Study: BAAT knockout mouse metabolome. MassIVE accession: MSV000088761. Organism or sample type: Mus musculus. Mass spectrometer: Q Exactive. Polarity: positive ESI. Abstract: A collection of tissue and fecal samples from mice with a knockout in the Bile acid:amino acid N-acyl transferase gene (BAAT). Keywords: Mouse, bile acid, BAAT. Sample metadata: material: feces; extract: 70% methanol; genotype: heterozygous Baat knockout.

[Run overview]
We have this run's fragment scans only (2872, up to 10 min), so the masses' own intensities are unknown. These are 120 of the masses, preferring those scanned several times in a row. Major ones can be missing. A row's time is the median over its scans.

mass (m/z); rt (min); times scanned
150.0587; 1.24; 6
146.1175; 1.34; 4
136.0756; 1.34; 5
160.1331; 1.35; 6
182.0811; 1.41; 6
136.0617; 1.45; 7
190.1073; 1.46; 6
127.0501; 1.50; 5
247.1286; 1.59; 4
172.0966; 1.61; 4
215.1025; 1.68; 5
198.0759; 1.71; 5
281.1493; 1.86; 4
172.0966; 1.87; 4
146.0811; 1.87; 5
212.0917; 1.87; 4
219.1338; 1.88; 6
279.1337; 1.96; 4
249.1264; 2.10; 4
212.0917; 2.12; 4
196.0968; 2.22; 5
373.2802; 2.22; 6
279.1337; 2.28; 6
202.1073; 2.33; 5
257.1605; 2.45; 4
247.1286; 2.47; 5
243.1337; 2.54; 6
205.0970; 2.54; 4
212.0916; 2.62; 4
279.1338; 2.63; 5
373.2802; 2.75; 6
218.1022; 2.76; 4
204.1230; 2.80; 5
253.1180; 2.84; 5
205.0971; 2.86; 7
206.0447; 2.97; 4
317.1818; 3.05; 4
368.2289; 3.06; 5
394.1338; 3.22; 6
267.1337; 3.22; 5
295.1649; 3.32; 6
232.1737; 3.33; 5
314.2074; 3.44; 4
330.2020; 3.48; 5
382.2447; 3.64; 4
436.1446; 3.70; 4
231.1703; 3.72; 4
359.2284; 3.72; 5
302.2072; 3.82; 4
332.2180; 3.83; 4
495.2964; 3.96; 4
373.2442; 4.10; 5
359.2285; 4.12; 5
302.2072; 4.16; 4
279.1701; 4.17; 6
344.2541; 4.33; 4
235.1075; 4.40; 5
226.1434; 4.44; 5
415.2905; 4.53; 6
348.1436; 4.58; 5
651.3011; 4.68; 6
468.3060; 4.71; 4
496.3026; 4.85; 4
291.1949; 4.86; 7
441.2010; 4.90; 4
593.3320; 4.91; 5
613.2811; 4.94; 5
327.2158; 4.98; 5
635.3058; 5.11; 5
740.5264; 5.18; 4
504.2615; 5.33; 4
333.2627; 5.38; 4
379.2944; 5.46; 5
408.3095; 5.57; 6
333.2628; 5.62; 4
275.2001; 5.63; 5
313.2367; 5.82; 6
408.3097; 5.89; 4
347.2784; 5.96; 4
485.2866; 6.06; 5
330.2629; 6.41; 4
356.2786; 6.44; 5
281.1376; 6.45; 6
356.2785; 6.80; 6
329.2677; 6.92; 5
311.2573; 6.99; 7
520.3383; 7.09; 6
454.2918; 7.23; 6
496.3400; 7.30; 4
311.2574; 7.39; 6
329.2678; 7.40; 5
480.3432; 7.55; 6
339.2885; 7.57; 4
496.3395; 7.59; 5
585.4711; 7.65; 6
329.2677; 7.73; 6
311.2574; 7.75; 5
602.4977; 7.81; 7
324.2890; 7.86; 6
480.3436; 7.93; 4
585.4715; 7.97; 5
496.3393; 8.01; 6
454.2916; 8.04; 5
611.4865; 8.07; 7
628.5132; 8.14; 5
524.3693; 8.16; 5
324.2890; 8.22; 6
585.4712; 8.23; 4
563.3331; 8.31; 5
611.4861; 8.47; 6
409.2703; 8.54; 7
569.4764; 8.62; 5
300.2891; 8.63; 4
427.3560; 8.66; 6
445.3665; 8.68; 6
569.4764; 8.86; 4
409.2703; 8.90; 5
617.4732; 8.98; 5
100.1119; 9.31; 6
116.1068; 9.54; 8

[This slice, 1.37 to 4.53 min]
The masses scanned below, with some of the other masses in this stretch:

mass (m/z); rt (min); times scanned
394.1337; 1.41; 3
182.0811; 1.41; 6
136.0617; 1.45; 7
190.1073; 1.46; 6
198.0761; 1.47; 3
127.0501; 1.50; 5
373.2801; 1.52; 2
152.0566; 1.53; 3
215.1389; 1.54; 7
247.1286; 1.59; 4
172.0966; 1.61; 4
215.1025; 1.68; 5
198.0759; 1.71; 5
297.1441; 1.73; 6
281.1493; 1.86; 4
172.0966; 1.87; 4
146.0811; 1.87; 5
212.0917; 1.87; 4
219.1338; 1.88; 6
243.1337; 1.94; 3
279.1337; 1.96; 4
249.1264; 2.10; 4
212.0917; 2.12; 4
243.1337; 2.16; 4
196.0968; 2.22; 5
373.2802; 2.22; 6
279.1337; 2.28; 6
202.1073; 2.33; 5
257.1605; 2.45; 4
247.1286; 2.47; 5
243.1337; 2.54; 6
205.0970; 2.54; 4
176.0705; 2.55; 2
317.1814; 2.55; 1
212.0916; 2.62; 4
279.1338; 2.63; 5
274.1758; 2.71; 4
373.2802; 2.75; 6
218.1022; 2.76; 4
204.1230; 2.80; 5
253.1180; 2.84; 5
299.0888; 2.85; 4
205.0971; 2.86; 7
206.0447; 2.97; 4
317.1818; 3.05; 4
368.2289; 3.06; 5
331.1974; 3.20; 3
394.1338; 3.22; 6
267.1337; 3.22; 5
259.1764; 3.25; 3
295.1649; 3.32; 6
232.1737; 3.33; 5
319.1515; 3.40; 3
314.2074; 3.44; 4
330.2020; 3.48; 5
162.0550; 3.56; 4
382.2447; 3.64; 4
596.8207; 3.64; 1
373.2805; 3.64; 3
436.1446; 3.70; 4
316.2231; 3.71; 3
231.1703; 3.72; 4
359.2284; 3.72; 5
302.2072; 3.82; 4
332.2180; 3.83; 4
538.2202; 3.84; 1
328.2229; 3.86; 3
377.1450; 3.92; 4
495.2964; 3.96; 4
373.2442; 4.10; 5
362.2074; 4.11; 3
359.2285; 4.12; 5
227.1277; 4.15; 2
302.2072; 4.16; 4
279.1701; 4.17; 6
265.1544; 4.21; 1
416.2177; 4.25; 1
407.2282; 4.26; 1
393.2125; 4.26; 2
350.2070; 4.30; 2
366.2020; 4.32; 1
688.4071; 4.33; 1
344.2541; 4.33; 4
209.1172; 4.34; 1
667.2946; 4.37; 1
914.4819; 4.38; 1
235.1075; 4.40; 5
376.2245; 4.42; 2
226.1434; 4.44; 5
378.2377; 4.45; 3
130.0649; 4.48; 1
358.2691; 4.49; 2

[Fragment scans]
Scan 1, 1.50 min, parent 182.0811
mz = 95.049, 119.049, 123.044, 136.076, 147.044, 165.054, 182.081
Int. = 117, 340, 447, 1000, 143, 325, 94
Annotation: [M+H]+, C9H11NO3, NC(Cc1ccc(O)cc1)C(=O)O, Tyrosine [level 2]. Class: Organic acids and derivatives > Carboxylic acids and derivatives.
Annotated peaks:
95.049 C6H7O+ (C3H5NO2 lost)
119.049 C8H7O+ (CH5NO2 lost)
123.044 C7H7O2+ (C2H5NO lost)
136.076 C8H10NO+ (CH2O2 lost)
147.044 C9H7O2+ (H2O + NH3 lost)
165.054 C9H9O3+ (NH3 lost)
182.081 C9H12NO3+ (precursor)

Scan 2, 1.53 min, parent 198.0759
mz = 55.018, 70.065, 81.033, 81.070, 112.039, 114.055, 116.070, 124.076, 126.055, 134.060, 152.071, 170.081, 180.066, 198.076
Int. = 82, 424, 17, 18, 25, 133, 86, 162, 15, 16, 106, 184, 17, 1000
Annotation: Ion formula C9H12NO4+; adduct and structure open. Estimated probability 1.00. Likely class: Carboxylic acids and derivatives.
Annotated peaks:
55.018 C3H3O+
70.065 C4H8N+
81.033 C5H5O+
81.070 C6H9+
112.039 C5H6NO2+ (C4H6O2 lost)
114.055 C5H8NO2+ (C4H4O2 lost)
116.070 C5H10NO2+ (C4H2O2 lost)
124.076 C7H10NO+ (C2H2O3 lost)
152.071 C8H10NO2+ (CH2O2 lost)
170.081 C8H12NO3+ (CO lost)
180.066 C9H10NO3+ (H2O lost)
198.076 C9H12NO4+ (precursor)

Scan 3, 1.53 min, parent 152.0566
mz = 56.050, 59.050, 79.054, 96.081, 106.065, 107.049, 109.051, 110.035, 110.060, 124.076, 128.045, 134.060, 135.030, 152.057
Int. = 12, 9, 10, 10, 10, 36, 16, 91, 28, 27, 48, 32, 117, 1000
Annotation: Ion formula C5H6N5O+; adduct and structure open. Estimated probability 1.00.
Annotated peaks:
56.050 C3H6N+ (C2N4O lost)
109.051 C4H5N4+ (HNCO lost)
110.035 C4H4N3O+ (CH2N2 lost)
135.030 C5H3N4O+ (NH3 lost)
152.057 C5H6N5O+ (precursor)

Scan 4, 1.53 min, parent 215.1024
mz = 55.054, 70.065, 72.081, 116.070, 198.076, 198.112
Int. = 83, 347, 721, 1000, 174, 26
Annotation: Ion C9H15N2O4+, likely [M+H]+ of C9H14N2O4; structure open. Estimated probability 1.00. Likely class: Carboxylic acids and derivatives.
Annotated peaks:
55.054 C4H7+
70.065 C4H8N+
72.081 C4H10N+
116.070 C5H10NO2+ (C4H5NO2 lost)
198.076 C9H12NO4+ (NH3 lost)
Possible structures for C9H14N2O4 [M+H]+ (probability):
NC(=O)CCC(=O)N1CCCC1C(=O)O (in silico): 0.18
not listed: 0.82

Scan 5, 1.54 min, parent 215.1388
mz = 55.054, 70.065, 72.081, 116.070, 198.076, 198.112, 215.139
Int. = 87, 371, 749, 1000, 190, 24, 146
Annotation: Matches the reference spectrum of Valylproline. Formula C10H18N2O3, ion [M+H]+, structure C(=O)(C(N)C(C)C)N1CCCC1C(=O)O. Compound class: Carboxylic acids and derivatives.
Annotated peaks:
55.054 C4H7+
70.065 C4H8N+ pyrrolinium (proline/pyrrolidine immonium)
72.081 C4H10N+ valine immonium
116.070 C5H10NO2+ from *N1CCCC1C(=O)O
215.139 C10H19N2O3+ (precursor)

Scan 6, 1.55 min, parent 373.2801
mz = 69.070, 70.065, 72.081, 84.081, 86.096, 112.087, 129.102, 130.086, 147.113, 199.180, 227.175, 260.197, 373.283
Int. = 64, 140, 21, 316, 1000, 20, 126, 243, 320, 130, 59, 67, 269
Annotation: isoleucylisoleucyllysine, C18H36N4O4, [M+H]+, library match (level 2). SMILES NCCCCC(NC(=O)C(NC(=O)C(N)C(C)CC)C(C)CC)C(=O)O Isomers are not excluded. Belongs to Organic Polymers / Polypeptides.
Annotated peaks:
70.065 C4H8N+
72.081 C4H10N+
84.081 C5H10N+
86.096 C5H12N+
129.102 C6H13N2O+
130.086 C6H12NO2+
147.113 C6H15N2O2+
199.180 C11H23N2O+
227.175 C12H23N2O2+
260.197 C12H26N3O3+
373.283 C18H37N4O4+ (precursor)

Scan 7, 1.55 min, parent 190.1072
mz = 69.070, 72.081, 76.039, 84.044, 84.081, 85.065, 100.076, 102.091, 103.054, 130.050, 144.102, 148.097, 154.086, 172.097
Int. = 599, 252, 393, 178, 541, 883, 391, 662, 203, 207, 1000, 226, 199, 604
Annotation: Ion formula C8H16NO4+; adduct and structure open. Estimated probability 1.00. Likely class: Carboxylic acids and derivatives.
Annotated peaks:
69.070 C5H9+
72.081 C4H10N+
76.039 C2H6NO2+
84.044 C4H6NO+
84.081 C5H10N+
85.065 C5H9O+
100.076 C5H10NO+ (C3H6O3 lost)
102.091 C5H12NO+ (C3H4O3 lost)
130.050 C5H8NO3+ (C3H8O lost)
144.102 C7H14NO2+ (CH2O2 lost)
148.097 C6H14NO3+ (C2H2O lost)
154.086 C8H12NO2+ (2 H2O lost)
172.097 C8H14NO3+ (H2O lost)

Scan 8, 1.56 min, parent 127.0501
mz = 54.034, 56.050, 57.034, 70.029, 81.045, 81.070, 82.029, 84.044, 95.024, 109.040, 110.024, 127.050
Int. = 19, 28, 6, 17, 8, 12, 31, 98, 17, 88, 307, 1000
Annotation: [M+H]+ of Thymine (C5H6N2O2); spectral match. c1nc(O)nc(O)c1C. Class: Organoheterocyclic compounds > Diazines.
Annotated peaks:
54.034 C3H4N+ (C2H3NO2 lost)
56.050 C3H6N+ (C2HNO2 lost)
81.045 C4H5N2+ (CH2O2 lost)
82.029 C4H4NO+ (CH3NO lost)
84.044 C4H6NO+ (HNCO lost)
109.040 C5H5N2O+ (H2O lost)
110.024 C5H4NO2+ (NH3 lost)
127.050 C5H7N2O2+ (precursor)

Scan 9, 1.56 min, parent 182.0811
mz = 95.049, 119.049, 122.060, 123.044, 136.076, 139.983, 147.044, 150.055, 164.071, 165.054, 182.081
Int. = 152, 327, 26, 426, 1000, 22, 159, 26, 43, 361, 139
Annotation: Putatively Tyrosine (C9H11NO3, [M+H]+): NC(Cc1ccc(O)cc1)C(=O)O. Class: Organic acids and derivatives / Carboxylic acids and derivatives.
Annotated peaks:
95.049 C6H7O+ (C3H5NO2 lost)
119.049 C8H7O+ (CH5NO2 lost)
123.044 C7H7O2+ (C2H5NO lost)
136.076 C8H10NO+ (CH2O2 lost)
147.044 C9H7O2+ (H2O + NH3 lost)
165.054 C9H9O3+ (NH3 lost)
182.081 C9H12NO3+ (precursor)

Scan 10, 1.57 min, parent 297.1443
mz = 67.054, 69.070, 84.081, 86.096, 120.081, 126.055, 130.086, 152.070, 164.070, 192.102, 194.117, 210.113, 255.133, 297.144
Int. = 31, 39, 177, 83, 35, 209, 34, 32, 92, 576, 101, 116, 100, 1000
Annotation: Ion C14H21N2O5+, likely [M+H]+ of C14H20N2O5; structure open. Estimated probability 0.97. Likely class: Carboxylic acids and derivatives.
Annotated peaks:
67.054 C5H7+
69.070 C5H9+
84.081 C5H10N+
86.096 C5H12N+
120.081 C8H10N+
126.055 C6H8NO2+
130.086 C6H12NO2+
152.070 C8H10NO2+
164.070 C9H10NO2+
192.102 C11H14NO2+
194.117 C11H16NO2+
210.113 C11H16NO3+ (C3H5NO2 lost)
255.133 C12H19N2O4+ (C2H2O lost)
297.144 C14H21N2O5+ (precursor)
Possible structures for C14H20N2O5 [M+H]+ (probability):
CC(=O)NC(CCCCn1cc(O)c(=O)cc1C)C(=O)O (in silico): 0.07
CC(=O)NC(CCCCn1ccc(=O)c(O)c1C)C(=O)O (in silico): 0.05
CC(=O)NC(CCCCNCC(=O)c1ccco1)C(=O)O (in silico): 0.04
not listed: 0.84

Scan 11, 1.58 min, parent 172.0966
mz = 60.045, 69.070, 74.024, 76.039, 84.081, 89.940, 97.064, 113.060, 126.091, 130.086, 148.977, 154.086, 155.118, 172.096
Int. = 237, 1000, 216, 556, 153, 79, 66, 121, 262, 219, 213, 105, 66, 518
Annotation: Ion formula C8H14NO3+; adduct and structure open. Estimated probability 1.00. Likely class: Carboxylic acids and derivatives.
Annotated peaks:
60.045 C2H6NO+
69.070 C5H9+
74.024 C2H4NO2+ (C6H10O lost)
76.039 C2H6NO2+ (C6H8O lost)
84.081 C5H10N+ (C3H4O3 lost)
97.064 C6H9O+ (C2H5NO2 lost)
113.060 C6H9O2+ (C2H5NO lost)
126.091 C7H12NO+ (CH2O2 lost)
130.086 C6H12NO2+ (C2H2O lost)
154.086 C8H12NO2+ (H2O lost)
172.096 C8H14NO3+ (precursor)

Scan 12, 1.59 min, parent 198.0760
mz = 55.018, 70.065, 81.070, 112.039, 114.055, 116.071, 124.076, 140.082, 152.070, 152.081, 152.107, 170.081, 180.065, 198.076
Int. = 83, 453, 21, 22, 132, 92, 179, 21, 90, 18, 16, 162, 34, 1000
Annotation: Elutes with scan 4, and the two masses fit one molecule, C9H14N2O4, as [M+H]+ there and [M+H-NH3]+ here. So this ion is probably C9H12NO4+.
Annotated peaks:
55.018 C3H3O+
70.065 C4H8N+
81.070 C6H9+
112.039 C5H6NO2+ (C4H6O2 lost)
114.055 C5H8NO2+ (C4H4O2 lost)
116.071 C5H10NO2+ (C4H2O2 lost)
124.076 C7H10NO+ (C2H2O3 lost)
152.070 C8H10NO2+ (CH2O2 lost)
170.081 C8H12NO3+ (CO lost)
180.065 C9H10NO3+ (H2O lost)
198.076 C9H12NO4+ (precursor)

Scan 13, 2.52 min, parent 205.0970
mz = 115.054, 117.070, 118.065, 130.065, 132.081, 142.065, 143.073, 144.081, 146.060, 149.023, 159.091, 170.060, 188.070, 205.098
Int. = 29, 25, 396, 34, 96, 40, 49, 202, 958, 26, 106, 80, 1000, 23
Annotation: Tryptophan, C11H12N2O2, [M+H]+, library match (level 2). SMILES NC(Cc1c[nH]c2ccccc12)C(=O)O. Belongs to Organoheterocyclic compounds > Indoles and derivatives.
Annotated peaks:
115.054 C9H7+ (C2H6N2O2 lost)
117.070 C9H9+ (C2H4N2O2 lost)
118.065 C8H8N+ from *c1c[nH]c2ccccc12
130.065 C9H8N+ indolylmethyl (quinolinium)
132.081 C9H10N+ from *Cc1c[nH]c2ccccc12
142.065 C10H8N+ (CH5NO2 lost)
144.081 C10H10N+ (CH3NO2 lost)
146.060 C9H8NO+ (C2H5NO lost)
159.091 C10H11N2+ tryptophan immonium
170.060 C11H8NO+ (H2O + NH3 lost)
188.070 C11H10NO2+ (NH3 lost)
205.098 C11H13N2O2+ (precursor)

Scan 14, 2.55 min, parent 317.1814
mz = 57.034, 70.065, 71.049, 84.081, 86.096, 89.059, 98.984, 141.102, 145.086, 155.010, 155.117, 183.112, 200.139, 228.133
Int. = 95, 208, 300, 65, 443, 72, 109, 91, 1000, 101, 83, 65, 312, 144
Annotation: Ion C13H25N4O5+, likely [M+H]+ of C13H24N4O5; structure open. Estimated probability 0.99.
Annotated peaks:
57.034 C3H5O+
70.065 C4H8N+
71.049 C4H7O+
84.081 C5H10N+
86.096 C5H12N+
89.059 C4H9O2+
141.102 C7H13N2O+
145.086 C7H13O3+
155.117 C8H15N2O+
183.112 C9H15N2O2+
200.139 C9H18N3O2+
228.133 C10H18N3O3+ (C3H7NO2 lost)

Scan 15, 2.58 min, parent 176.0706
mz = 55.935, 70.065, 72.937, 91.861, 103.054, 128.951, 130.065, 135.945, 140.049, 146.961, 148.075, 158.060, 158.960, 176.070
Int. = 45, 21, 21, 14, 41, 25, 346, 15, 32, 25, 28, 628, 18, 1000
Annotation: Ion C10H10NO2+, likely [M+H]+ of C10H9NO2; structure open. Estimated probability 0.92.
Annotated peaks:
103.054 C8H7+ (C2H3NO2 lost)
130.065 C9H8N+ (CH2O2 lost)
140.049 C10H6N+ (2 H2O lost)
148.075 C9H10NO+ (CO lost)
158.060 C10H8NO+ (H2O lost)
176.070 C10H10NO2+ (precursor)

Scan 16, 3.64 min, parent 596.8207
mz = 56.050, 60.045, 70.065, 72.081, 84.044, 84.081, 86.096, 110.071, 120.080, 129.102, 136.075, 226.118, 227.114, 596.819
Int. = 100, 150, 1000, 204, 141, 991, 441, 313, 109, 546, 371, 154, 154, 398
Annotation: Small ions: 136.075 C8H10NO+, 129.102 C6H13N2O+, 120.080 C8H10N+, 110.071 C5H8N3+, 86.096 C5H12N+, 84.081 C5H10N+, 84.044 C4H6NO+, 72.081 C4H10N+, 70.065 C4H8N+, 60.045 C2H6NO+, 56.050 C3H6N+.

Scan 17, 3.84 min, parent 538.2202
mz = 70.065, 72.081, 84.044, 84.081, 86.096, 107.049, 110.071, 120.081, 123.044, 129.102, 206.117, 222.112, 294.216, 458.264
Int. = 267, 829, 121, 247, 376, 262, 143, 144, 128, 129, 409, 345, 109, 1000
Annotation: Ion C25H36N3O8S+, likely [M+H]+ of C25H35N3O8S; structure open. This scan alone may not settle the call. Estimated probability 0.89.
Annotated peaks:
70.065 C4H8N+
72.081 C4H10N+
84.044 C4H6NO+
84.081 C5H10N+
86.096 C5H12N+
107.049 C7H7O+
110.071 C5H8N3+
120.081 C8H10N+
123.044 C7H7O2+
129.102 C6H13N2O+
206.117 C12H16NO2+
222.112 C12H16NO3+
294.216 C16H28N3O2+
458.264 C25H36N3O5+ (SO3 lost)

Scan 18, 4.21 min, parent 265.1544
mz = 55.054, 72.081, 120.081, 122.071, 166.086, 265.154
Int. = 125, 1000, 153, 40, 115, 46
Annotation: [M+H]+ of C14H20N2O3; probably Valylphenylalanine, CC(C)C(N)C(=O)NC(Cc1ccccc1)C(=O)O or a near isomer. Estimated probability 0.77. Likely class: Carboxylic acids and derivatives.
Annotated peaks:
55.054 C4H7+
72.081 C4H10N+
120.081 C8H10N+
166.086 C9H12NO2+ (C5H9NO lost)
265.154 C14H21N2O3+ (precursor)

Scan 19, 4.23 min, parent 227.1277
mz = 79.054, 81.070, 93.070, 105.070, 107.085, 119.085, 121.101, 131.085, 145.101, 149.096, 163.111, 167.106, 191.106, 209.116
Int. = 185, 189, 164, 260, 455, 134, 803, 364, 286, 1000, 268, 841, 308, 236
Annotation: Losses from the precursor: H2O to 209.116, 2 H2O to 191.106, C2H4O2 to 167.106, CH2O2 + H2O to 163.111. Small ions: 163.111 C11H15O+, 149.096 C10H13O+, 121.101 C9H13+, 119.085 C9H11+, 107.085 C8H11+, 105.070 C8H9+, 93.070 C7H9+, 81.070 C6H9+, 79.054 C6H7+.

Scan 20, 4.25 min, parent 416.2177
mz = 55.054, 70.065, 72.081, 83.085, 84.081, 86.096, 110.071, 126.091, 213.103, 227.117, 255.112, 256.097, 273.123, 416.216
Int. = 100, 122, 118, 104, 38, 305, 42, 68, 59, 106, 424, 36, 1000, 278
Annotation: Best ion formula, uncertain: C22H30N3O5+. Estimated probability 0.66.
Annotated peaks:
55.054 C4H7+
70.065 C4H8N+
72.081 C4H10N+
83.085 C6H11+
86.096 C5H12N+
110.071 C5H8N3+
126.091 C7H12NO+
213.103 C13H13N2O+
227.117 C14H15N2O+
255.112 C15H15N2O2+
273.123 C15H17N2O3+
416.216 C22H30N3O5+ (precursor)

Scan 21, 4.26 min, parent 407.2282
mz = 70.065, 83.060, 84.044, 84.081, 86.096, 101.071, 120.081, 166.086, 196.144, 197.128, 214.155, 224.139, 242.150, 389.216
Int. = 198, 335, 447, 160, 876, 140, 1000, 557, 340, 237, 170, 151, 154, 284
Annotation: [M+H]+ of C20H30N4O5; a weak lead is Gln-Leu-Phe, CC(C)CC(NC(=O)C(N)CCC(N)=O)C(=O)NC(Cc1ccccc1)C(=O)O or something close to it. Estimated probability 0.52. Likely class: Polypeptides.
Annotated peaks:
70.065 C4H8N+
83.060 C4H7N2+
84.044 C4H6NO+
84.081 C5H10N+
86.096 C5H12N+
101.071 C4H9N2O+
120.081 C8H10N+
166.086 C9H12NO2+
196.144 C10H18N3O+
197.128 C10H17N2O2+
214.155 C10H20N3O2+
224.139 C11H18N3O2+
242.150 C11H20N3O3+
389.216 C20H29N4O4+ (H2O lost)
Possible structures for C20H30N4O5 [M+H]+ (probability):
Gln-Leu-Phe, CC(C)CC(NC(=O)C(N)CCC(N)=O)C(=O)NC(Cc1ccccc1)C(=O)O: 0.22
Gln-Ile-Phe, CCC(C)C(NC(=O)C(N)CCC(N)=O)C(=O)NC(Cc1ccccc1)C(=O)O: 0.07
not listed: 0.71

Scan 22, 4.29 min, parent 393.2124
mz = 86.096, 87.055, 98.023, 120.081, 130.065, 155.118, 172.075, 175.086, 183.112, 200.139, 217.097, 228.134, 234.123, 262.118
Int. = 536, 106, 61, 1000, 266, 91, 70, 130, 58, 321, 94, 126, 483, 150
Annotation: [M+H]+ of C19H28N4O5; a weak lead is Asn-Ile-Phe, CCC(C)C(NC(=O)C(N)CC(N)=O)C(=O)NC(Cc1ccccc1)C(=O)O or something close to it. Estimated probability 0.52. Likely class: Polypeptides.
Annotated peaks:
86.096 C5H12N+
87.055 C3H7N2O+
98.023 C4H4NO2+
120.081 C8H10N+
130.065 C9H8N+
155.118 C8H15N2O+
172.075 C11H10NO+
175.086 C10H11N2O+
183.112 C9H15N2O2+
200.139 C9H18N3O2+
217.097 C12H13N2O2+
228.134 C10H18N3O3+
234.123 C12H16N3O2+
262.118 C13H16N3O3+

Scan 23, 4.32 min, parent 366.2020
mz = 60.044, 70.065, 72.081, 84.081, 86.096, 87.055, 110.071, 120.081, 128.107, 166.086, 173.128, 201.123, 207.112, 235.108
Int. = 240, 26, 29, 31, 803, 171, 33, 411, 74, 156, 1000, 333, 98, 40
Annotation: [M+H]+ of C18H27N3O5; a weak lead is Ser-Leu-Phe, CC(C)CC(NC(=O)C(N)CO)C(=O)NC(Cc1ccccc1)C(=O)O or something close to it. Estimated probability 0.53. Likely class: Polypeptides.
Annotated peaks:
60.044 C2H6NO+
86.096 C5H12N+
87.055 C3H7N2O+
120.081 C8H10N+
128.107 C7H14NO+
166.086 C9H12NO2+
173.128 C8H17N2O2+
201.123 C9H17N2O3+
207.112 C11H15N2O2+
Possible structures for C18H27N3O5 [M+H]+ (probability):
Ser-Leu-Phe, CC(C)CC(NC(=O)C(N)CO)C(=O)NC(Cc1ccccc1)C(=O)O: 0.26
Ser-Ile-Phe, CCC(C)C(NC(=O)C(N)CO)C(=O)NC(Cc1ccccc1)C(=O)O: 0.07
not listed: 0.67

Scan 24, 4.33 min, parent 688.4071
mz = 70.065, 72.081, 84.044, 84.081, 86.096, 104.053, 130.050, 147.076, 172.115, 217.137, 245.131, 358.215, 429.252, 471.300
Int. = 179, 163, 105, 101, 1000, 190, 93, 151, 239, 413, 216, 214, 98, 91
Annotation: Small ions: 147.076 C5H11N2O3+, 130.050 C5H8NO3+, 86.096 C5H12N+, 84.081 C5H10N+, 84.044 C4H6NO+, 72.081 C4H10N+, 70.065 C4H8N+.

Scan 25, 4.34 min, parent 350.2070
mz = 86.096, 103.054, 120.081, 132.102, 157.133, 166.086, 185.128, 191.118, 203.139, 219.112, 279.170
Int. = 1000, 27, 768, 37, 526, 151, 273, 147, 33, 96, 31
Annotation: Ion C18H28N3O4+, likely [M+H]+ of C18H27N3O4; structure open. Estimated probability 0.98.
Annotated peaks:
86.096 C5H12N+
120.081 C8H10N+
157.133 C8H17N2O+
166.086 C9H12NO2+
185.128 C9H17N2O2+
191.118 C11H15N2O+
219.112 C12H15N2O2+
Possible structures for C18H27N3O4 [M+H]+ (probability):
Ala-Phe-Leu, CC(C)CC(NC(=O)C(Cc1ccccc1)NC(=O)C(C)N)C(=O)O: 0.16
Ala-Phe-Ile, CCC(C)C(NC(=O)C(Cc1ccccc1)NC(=O)C(C)N)C(=O)O: 0.12
not listed: 0.72

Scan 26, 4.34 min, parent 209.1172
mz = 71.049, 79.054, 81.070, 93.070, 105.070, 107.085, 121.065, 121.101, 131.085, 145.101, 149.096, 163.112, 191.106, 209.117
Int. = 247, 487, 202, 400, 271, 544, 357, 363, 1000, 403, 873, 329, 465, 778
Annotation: [M+H-H2O]+ of C12H18O4; a weak lead is 12-hydroxyjasmonic acid, O=C(O)CC1CCC(=O)C1CC=CCCO or something close to it. Estimated probability 0.64.
Annotated peaks:
71.049 C4H7O+
79.054 C6H7+
81.070 C6H9+
93.070 C7H9+
105.070 C8H9+
107.085 C8H11+
121.065 C8H9O+ (C4H8O2 lost)
121.101 C9H13+ (C3H4O3 lost)
131.085 C10H11+ (C2H6O3 lost)
145.101 C11H13+ (CH2O2 + H2O lost)
149.096 C10H13O+ (C2H4O2 lost)
163.112 C11H15O+ (CH2O2 lost)
191.106 C12H15O2+ (H2O lost)
209.117 C12H17O3+ (precursor)
Possible structures for C12H18O4 [M+H-H2O]+ (probability):
12-hydroxyjasmonic acid, O=C(O)CC1CCC(=O)C1CC=CCCO: 0.23
4'-hydroxyjasmonic acid, CC(O)C=CCC1C(=O)CCC1CC(=O)O: 0.06
not listed: 0.71

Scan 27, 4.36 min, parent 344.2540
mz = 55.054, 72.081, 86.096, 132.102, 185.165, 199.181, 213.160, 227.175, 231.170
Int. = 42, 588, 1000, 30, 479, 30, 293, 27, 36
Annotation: Ion C17H34N3O4+, likely [M+H]+ of C17H33N3O4; structure open. Estimated probability 0.99. Likely class: Polypeptides.
Annotated peaks:
55.054 C4H7+
72.081 C4H10N+
86.096 C5H12N+
185.165 C10H21N2O+
213.160 C11H21N2O2+
Possible structures for C17H33N3O4 [M+H]+ (probability):
Val-Ile-Ile, CCC(C)C(NC(=O)C(NC(=O)C(N)C(C)C)C(C)CC)C(=O)O: 0.06
Val-Ile-Leu, CCC(C)C(NC(=O)C(N)C(C)C)C(=O)NC(CC(C)C)C(=O)O: 0.04
Val-Leu-Ile, CCC(C)C(NC(=O)C(CC(C)C)NC(=O)C(N)C(C)C)C(=O)O: 0.03
not listed: 0.87

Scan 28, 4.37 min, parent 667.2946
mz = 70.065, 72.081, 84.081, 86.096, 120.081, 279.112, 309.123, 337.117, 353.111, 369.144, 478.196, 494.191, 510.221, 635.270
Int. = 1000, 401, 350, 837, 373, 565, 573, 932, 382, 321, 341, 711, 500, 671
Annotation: Best ion formula, uncertain: C34H43N4O10+. Estimated probability 0.69.
Annotated peaks:
70.065 C4H8N+
72.081 C4H10N+
84.081 C5H10N+
86.096 C5H12N+
120.081 C8H10N+
279.112 C17H15N2O2+
309.123 C18H17N2O3+
337.117 C19H17N2O4+
353.111 C16H19NO8+•
369.144 C20H21N2O5+
478.196 C26H28N3O6+
494.191 C26H28N3O7+
510.221 C27H32N3O7+
635.270 C33H39N4O9+ (CH4O lost)

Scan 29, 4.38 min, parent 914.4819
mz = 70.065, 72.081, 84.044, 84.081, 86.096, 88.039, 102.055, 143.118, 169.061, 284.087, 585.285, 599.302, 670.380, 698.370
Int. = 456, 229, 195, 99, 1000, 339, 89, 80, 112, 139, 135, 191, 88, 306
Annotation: Best ion formula, uncertain: C40H68N9O15+. Estimated probability 0.78.
Annotated peaks:
70.065 C4H8N+
72.081 C4H10N+
84.044 C4H6NO+
84.081 C5H10N+
86.096 C5H12N+
88.039 C3H6NO2+
102.055 C4H8NO2+
143.118 C7H15N2O+
169.061 C7H9N2O3+
284.087 C11H14N3O6+

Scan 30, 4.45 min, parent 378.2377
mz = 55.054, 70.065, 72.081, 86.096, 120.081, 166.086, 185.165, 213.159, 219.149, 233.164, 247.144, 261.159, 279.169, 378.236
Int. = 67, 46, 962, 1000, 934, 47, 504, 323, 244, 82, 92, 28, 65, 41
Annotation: Ion C20H32N3O4+, likely [M+H]+ of C20H31N3O4; structure open. Estimated probability 0.98. Likely class: Polypeptides.
Annotated peaks:
55.054 C4H7+
70.065 C4H8N+
72.081 C4H10N+
86.096 C5H12N+
120.081 C8H10N+
166.086 C9H12NO2+
185.165 C10H21N2O+
213.159 C11H21N2O2+
219.149 C13H19N2O+
233.164 C14H21N2O+
247.144 C14H19N2O2+
279.169 C15H23N2O3+ (C5H9NO lost)
378.236 C20H32N3O4+ (precursor)
Possible structures for C20H31N3O4 [M+H]+ (probability):
Val-Leu-Phe, CC(C)CC(NC(=O)C(N)C(C)C)C(=O)NC(Cc1ccccc1)C(=O)O: 0.19
Val-Ile-Phe, CCC(C)C(NC(=O)C(N)C(C)C)C(=O)NC(Cc1ccccc1)C(=O)O: 0.08
not listed: 0.73

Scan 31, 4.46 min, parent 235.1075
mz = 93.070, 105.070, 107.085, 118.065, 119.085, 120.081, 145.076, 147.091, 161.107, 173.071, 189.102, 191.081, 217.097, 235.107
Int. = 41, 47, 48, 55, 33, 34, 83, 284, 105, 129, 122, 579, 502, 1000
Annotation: [M+H]+ of C12H14N2O3; best candidate, uncertain: 4-(2-hydroxyethyl)-6,7-dimethyl-1H-quinoxaline-2,3-dione, Cc1cc2[nH]c(=O)c(=O)n(CCO)c2cc1C. Estimated probability 0.57.
Annotated peaks:
93.070 C7H9+
105.070 C8H9+
107.085 C8H11+
118.065 C8H8N+
119.085 C9H11+
120.081 C8H10N+
145.076 C9H9N2+ (C3H6O3 lost)
147.091 C9H11N2+ (C3H4O3 lost)
161.107 C10H13N2+ (C2H2O3 lost)
173.071 C10H9N2O+ (C2H6O2 lost)
189.102 C11H13N2O+ (CH2O2 lost)
191.081 C10H11N2O2+ (C2H4O lost)
217.097 C12H13N2O2+ (H2O lost)
235.107 C12H15N2O3+ (precursor)
Possible structures for C12H14N2O3 [M+H]+ (probability):
4-(2-hydroxyethyl)-6,7-dimethyl-1H-quinoxaline-2,3-dione, Cc1cc2[nH]c(=O)c(=O)n(CCO)c2cc1C: 0.57
not listed: 0.43

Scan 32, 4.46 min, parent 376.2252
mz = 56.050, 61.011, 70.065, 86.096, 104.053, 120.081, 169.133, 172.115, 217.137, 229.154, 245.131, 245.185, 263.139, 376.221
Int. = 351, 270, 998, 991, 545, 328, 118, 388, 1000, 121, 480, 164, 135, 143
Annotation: Small ions: 120.081 C8H10N+, 86.096 C5H12N+, 70.065 C4H8N+, 56.050 C3H6N+. Candidate ion formulas, none certain: C17H34N3O4S+, score 0.45. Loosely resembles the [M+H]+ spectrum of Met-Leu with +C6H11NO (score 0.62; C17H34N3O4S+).

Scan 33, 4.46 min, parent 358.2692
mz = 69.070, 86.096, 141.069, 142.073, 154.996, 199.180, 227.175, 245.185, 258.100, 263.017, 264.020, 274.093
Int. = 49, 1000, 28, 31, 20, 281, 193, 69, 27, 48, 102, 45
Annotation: Ion C18H36N3O4+, likely [M+H]+ of C18H35N3O4; structure open. Estimated probability 0.98.
Annotated peaks:
69.070 C5H9+
86.096 C5H12N+
199.180 C11H23N2O+
227.175 C12H23N2O2+
245.185 C12H25N2O3+
Possible structures for C18H35N3O4 [M+H]+ (probability):
Ile-Ile-Ile, CCC(C)C(N)C(=O)NC(C(=O)NC(C(=O)O)C(C)CC)C(C)CC: 0.09
Leu-leu-leu, CC(C)CC(N)C(=O)NC(CC(C)C)C(=O)NC(CC(C)C)C(=O)O: 0.08
Ile-Leu-Ile, CCC(C)C(N)C(=O)NC(CC(C)C)C(=O)NC(C(=O)O)C(C)CC: 0.04
Ile-Ile-Leu, CCC(C)C(N)C(=O)NC(C(=O)NC(CC(C)C)C(=O)O)C(C)CC: 0.03
not listed: 0.76

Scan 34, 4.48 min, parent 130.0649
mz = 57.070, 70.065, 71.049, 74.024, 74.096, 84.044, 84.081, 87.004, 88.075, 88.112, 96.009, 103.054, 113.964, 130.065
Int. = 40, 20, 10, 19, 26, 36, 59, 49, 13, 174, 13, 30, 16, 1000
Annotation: Ion formula C9H8N+; adduct and structure open. This scan alone may not settle the call.

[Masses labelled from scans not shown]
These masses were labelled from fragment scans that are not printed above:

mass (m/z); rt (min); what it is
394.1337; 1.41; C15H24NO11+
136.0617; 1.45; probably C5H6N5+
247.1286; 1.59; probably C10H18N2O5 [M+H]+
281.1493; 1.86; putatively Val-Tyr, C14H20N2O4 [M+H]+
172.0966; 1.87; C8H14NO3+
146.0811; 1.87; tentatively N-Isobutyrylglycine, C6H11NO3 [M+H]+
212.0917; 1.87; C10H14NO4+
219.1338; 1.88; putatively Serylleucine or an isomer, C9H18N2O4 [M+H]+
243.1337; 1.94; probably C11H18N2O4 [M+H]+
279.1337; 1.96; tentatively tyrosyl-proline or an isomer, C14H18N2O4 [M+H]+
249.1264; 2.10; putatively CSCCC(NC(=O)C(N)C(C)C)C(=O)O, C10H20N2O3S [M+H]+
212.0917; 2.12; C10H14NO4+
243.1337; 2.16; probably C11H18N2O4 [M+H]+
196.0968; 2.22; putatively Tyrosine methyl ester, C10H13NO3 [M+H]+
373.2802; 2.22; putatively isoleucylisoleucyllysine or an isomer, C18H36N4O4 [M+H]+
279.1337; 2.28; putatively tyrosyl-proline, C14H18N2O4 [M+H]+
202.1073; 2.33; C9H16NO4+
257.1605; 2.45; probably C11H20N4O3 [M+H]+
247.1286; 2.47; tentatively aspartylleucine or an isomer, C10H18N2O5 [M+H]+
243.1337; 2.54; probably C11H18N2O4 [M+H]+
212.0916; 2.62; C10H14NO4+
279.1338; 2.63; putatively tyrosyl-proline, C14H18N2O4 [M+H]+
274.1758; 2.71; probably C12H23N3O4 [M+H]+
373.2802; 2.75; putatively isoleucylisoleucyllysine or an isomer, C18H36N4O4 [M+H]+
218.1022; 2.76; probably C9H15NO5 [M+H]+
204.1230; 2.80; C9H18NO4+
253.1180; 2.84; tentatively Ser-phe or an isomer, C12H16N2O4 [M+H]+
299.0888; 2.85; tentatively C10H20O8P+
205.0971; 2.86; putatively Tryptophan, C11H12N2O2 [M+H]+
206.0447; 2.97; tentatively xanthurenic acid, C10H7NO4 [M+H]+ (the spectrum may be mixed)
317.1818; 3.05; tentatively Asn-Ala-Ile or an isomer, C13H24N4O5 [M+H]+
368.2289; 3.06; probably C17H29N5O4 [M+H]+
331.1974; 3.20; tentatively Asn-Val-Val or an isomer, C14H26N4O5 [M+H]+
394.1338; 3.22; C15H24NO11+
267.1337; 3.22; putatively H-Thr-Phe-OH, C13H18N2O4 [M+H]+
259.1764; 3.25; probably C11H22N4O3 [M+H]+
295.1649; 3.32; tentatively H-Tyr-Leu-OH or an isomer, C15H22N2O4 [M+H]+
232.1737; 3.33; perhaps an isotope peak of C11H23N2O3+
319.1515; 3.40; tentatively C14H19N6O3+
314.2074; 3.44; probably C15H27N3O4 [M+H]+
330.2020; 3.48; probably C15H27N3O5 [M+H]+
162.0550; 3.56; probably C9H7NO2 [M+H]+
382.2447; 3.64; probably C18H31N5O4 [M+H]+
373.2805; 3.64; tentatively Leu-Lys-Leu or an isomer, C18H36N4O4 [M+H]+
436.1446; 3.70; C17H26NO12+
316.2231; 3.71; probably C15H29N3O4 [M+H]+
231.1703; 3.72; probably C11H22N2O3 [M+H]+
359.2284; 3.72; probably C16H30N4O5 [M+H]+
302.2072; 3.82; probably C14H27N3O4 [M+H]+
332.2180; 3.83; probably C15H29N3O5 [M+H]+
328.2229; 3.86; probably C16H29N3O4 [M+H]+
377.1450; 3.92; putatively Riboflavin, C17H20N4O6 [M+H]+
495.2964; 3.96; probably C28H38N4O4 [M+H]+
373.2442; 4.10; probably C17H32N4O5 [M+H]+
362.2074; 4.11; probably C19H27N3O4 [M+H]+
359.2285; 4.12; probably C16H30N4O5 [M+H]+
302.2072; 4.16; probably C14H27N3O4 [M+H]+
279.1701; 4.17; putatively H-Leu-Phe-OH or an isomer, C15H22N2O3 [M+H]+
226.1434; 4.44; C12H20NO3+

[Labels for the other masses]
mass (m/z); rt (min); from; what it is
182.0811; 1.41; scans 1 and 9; putatively Tyrosine, C9H11NO3 [M+H]+
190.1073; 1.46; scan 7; C8H16NO4+
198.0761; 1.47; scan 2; C9H12NO4+
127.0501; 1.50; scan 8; putatively Thymine, C5H6N2O2 [M+H]+
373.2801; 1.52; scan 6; putatively isoleucylisoleucyllysine or an isomer, C18H36N4O4 [M+H]+
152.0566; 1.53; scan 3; C5H6N5O+
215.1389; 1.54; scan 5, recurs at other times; putatively Valylproline, C10H18N2O3 [M+H]+ (perhaps background, or a peak's tail)
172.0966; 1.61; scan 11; C8H14NO3+
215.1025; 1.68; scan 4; probably C9H14N2O4 [M+H]+
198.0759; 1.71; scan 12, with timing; probably [M+H-NH3]+ of the molecule that gives 215.1025 (C9H14N2O4)
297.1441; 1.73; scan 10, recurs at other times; probably C14H20N2O5 [M+H]+ (perhaps background, or a peak's tail)
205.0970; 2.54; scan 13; putatively Tryptophan, C11H12N2O2 [M+H]+
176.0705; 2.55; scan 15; probably C10H9NO2 [M+H]+
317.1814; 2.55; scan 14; probably C13H24N4O5 [M+H]+
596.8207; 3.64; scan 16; no label
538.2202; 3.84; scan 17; probably C25H35N3O8S [M+H]+
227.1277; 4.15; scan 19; no label
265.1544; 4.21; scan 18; likely Valylphenylalanine or an isomer, C14H20N2O3 [M+H]+
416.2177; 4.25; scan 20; tentatively C22H30N3O5+
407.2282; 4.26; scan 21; tentatively Gln-Leu-Phe or an isomer, C20H30N4O5 [M+H]+
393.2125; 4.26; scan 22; tentatively Asn-Ile-Phe or an isomer, C19H28N4O5 [M+H]+
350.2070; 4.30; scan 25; probably C18H27N3O4 [M+H]+
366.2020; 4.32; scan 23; tentatively Ser-Leu-Phe or an isomer, C18H27N3O5 [M+H]+
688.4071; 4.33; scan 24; no label
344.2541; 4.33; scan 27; probably C17H33N3O4 [M+H]+
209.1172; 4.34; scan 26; tentatively 12-hydroxyjasmonic acid or an isomer, C12H18O4 [M+H-H2O]+
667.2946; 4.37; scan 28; tentatively C34H43N4O10+
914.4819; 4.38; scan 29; tentatively C40H68N9O15+
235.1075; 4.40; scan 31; tentatively 4-(2-hydroxyethyl)-6,7-dimethyl-1H-quinoxaline-2,3-dione, C12H14N2O3 [M+H]+
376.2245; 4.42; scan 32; no label
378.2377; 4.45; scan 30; probably C20H31N3O4 [M+H]+
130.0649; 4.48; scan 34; probably C9H8N+
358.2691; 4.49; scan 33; probably C18H35N3O4 [M+H]+

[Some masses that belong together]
- At 1.68 min, 2 masses probably come from one molecule, C9H14N2O4: 215.1025 [M+H]+ and 198.0759 [M+H-NH3]+.